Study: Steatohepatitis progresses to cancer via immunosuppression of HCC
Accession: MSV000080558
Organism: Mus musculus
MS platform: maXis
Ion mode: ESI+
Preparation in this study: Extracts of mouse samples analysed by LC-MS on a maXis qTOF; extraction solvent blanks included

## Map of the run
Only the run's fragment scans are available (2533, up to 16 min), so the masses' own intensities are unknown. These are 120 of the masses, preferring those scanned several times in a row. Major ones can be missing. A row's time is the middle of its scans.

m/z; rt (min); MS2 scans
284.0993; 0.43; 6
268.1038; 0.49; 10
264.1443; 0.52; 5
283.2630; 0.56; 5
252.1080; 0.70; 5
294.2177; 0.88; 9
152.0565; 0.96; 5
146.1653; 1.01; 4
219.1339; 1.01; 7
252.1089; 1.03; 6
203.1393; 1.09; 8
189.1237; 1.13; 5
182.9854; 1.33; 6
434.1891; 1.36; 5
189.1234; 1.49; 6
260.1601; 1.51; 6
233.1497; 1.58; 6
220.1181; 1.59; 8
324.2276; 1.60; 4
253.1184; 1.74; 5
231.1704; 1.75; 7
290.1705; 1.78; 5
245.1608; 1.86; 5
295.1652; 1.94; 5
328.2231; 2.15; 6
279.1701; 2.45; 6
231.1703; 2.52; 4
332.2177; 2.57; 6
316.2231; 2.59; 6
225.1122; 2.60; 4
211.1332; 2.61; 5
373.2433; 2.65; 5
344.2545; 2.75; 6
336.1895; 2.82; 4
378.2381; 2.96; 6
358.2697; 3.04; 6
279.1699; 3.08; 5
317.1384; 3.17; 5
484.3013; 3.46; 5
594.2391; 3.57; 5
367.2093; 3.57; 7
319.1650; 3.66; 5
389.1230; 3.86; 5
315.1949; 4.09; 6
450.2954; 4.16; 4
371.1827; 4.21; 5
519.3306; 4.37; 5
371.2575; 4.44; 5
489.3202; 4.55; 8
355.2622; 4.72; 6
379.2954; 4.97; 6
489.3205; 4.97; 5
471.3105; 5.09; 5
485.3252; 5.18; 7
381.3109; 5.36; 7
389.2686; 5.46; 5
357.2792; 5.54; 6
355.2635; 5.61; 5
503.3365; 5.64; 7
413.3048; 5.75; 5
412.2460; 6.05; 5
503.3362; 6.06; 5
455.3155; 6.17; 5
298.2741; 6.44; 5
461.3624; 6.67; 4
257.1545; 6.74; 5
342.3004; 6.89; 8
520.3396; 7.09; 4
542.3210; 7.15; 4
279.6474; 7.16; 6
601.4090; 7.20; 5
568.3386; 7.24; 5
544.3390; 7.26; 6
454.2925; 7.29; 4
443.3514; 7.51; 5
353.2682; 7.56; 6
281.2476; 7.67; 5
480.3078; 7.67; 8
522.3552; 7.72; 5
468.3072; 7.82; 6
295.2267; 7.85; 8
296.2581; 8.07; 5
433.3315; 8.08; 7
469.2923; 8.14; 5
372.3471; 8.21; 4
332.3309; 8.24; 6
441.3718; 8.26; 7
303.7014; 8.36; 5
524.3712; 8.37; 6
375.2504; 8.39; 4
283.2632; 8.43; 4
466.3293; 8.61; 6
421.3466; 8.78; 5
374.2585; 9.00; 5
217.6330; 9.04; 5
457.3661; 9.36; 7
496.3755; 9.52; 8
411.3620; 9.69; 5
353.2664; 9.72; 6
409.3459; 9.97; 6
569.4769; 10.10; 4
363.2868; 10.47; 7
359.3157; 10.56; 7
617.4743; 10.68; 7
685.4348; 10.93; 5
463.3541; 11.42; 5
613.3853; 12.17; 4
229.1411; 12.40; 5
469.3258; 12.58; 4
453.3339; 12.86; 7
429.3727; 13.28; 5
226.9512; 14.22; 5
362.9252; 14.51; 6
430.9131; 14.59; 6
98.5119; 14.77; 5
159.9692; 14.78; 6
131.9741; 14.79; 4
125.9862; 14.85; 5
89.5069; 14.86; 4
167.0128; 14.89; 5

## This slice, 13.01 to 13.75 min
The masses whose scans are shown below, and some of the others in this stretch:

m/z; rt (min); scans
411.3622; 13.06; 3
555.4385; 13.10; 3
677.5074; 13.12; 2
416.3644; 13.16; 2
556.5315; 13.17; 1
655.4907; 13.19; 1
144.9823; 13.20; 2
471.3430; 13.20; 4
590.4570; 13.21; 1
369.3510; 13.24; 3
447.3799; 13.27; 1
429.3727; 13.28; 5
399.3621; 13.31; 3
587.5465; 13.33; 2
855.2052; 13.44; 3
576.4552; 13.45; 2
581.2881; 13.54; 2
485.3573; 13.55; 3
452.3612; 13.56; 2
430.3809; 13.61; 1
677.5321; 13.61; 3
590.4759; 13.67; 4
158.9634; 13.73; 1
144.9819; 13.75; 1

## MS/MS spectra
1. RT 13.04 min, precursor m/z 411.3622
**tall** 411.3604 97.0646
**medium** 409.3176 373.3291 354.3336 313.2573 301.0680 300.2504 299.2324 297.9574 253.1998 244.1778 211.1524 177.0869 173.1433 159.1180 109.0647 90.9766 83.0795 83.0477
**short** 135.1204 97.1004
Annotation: Tentative composition C29H47O+. A better scan would help confirm this.

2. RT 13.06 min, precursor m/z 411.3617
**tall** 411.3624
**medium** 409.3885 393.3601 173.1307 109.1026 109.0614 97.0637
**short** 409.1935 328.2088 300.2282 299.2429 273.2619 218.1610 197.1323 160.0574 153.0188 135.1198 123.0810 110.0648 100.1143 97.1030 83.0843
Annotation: Tentative composition C29H47O+.

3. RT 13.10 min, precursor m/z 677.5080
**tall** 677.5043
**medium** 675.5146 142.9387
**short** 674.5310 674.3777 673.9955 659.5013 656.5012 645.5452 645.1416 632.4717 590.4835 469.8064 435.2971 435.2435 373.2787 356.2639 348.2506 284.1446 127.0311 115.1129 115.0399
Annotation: Ion formula C37H70N2NaO7+; adduct and structure open. A better scan would help confirm this.

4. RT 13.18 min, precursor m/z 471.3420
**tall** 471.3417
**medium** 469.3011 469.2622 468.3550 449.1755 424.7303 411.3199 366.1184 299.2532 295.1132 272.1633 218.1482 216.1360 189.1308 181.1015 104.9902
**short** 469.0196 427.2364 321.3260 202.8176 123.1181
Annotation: Losses from the precursor: C2H4O2 to 411.3199. Fragments with one fitting formula: 123.1181 C9H15+. No formula scored well. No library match.

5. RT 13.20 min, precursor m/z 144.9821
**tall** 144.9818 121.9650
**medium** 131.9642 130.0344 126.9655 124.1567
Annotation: Tentative composition C2H7ClO3P+. Some main peaks are unassigned, so the spectrum may be mixed.

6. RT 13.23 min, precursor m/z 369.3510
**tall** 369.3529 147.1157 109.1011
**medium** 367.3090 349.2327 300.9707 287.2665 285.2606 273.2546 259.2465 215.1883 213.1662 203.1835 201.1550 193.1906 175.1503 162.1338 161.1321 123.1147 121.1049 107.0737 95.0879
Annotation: Tentative composition C27H45+.

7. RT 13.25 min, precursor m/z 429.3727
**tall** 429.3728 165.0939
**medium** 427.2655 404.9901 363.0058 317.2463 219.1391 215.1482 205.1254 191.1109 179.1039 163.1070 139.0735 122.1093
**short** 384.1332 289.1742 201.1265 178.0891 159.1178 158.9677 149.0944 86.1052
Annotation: Tentative composition C29H49O2+.

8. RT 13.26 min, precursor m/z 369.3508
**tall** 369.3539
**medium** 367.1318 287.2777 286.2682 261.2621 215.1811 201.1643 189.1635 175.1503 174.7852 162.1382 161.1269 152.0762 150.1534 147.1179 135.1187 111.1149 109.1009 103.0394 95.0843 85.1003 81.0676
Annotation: Tentative composition C27H45+.

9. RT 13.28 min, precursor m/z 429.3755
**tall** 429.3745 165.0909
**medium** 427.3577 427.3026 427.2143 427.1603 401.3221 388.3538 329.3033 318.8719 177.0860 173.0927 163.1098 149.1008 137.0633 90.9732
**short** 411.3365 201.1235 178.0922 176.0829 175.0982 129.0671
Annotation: Ion formula C29H49O2+; adduct and structure open. A better scan would help confirm this.

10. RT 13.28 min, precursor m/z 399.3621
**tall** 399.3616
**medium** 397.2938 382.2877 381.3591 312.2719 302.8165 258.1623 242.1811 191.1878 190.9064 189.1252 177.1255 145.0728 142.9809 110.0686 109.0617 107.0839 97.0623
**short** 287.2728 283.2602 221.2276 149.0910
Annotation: Ion formula C28H47O+; adduct and structure open. A better scan would help confirm this.

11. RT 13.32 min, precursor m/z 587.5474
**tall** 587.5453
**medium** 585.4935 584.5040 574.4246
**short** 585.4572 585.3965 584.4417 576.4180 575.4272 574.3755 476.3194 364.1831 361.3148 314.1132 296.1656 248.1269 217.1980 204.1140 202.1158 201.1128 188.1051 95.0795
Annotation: Ion formula C36H72N2NaO2+; adduct and structure open. This ion alone may not settle the call.

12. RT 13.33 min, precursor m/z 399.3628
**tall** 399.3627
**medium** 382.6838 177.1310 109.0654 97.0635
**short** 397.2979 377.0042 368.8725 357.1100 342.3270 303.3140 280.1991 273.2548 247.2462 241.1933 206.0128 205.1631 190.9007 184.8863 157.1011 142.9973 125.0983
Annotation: Ion C28H47O+, likely [M+H]+ of C28H46O; structure open.

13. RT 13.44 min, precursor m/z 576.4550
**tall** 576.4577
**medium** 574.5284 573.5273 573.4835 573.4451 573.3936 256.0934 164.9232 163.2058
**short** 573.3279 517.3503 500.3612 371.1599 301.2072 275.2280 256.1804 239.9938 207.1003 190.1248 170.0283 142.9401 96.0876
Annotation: Tentative composition C33H63NNaO5+. This ion alone may not settle the call.

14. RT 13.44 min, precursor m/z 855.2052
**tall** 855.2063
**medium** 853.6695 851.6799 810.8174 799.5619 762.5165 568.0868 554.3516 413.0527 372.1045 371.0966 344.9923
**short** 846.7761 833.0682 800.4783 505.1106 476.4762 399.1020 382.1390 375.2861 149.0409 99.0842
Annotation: Tentative composition C42H40NaO18+. A better scan would help confirm this.

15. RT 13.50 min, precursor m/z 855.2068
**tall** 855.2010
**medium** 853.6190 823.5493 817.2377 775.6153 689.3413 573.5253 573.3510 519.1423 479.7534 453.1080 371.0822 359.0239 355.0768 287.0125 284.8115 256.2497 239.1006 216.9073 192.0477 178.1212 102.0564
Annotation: Tentative composition C42H40NaO18+. A better scan would help confirm this.

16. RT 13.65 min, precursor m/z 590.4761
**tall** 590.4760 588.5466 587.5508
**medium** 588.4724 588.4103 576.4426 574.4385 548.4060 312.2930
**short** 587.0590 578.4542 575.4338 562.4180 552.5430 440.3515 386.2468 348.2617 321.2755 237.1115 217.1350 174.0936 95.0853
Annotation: Tentative composition C36H64NO5+. A better scan would help confirm this. Some main peaks are unassigned, so the spectrum may be mixed.

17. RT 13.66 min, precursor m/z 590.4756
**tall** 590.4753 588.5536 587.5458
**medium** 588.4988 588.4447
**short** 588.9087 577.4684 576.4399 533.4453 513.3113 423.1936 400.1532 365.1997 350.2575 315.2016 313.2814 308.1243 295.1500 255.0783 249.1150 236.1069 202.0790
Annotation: Tentative composition C36H64NO5+. A better scan would help confirm this.

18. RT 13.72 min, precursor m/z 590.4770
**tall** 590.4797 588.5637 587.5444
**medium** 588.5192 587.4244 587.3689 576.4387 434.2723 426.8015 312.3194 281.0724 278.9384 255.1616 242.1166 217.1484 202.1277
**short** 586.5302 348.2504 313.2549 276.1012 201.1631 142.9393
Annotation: Tentative composition C36H64NO5+. A better scan would help confirm this. Some main peaks are unassigned, so the spectrum may be mixed.

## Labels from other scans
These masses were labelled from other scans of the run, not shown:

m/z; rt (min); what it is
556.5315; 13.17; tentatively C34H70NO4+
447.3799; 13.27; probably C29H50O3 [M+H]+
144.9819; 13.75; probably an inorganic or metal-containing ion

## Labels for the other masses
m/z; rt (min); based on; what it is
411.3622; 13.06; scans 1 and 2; tentatively C29H47O+
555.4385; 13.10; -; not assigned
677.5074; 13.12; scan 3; probably C37H70N2NaO7+
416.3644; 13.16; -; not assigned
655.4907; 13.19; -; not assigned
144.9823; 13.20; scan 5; tentatively C2H7ClO3P+ (the spectrum may be mixed)
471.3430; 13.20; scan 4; not assigned
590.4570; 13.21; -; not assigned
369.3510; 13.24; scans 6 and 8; tentatively C27H45+
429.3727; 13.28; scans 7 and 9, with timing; probably [M+H-H2O]+ of the molecule that gives 447.3799 (C29H50O3)
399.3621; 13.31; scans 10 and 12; probably C28H46O [M+H]+
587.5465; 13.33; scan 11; probably C36H72N2NaO2+
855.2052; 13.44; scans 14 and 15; tentatively C42H40NaO18+
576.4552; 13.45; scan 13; tentatively C33H63NNaO5+
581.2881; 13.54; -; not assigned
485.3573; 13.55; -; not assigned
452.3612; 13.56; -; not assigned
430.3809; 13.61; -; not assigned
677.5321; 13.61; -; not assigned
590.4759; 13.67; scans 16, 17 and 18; tentatively C36H64NO5+ (the spectrum may be mixed)
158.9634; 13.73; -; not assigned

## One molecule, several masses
- At 13.27 min, 2 masses probably come from one molecule, C29H50O3: 447.3799 [M+H]+ and 429.3727 [M+H-H2O]+.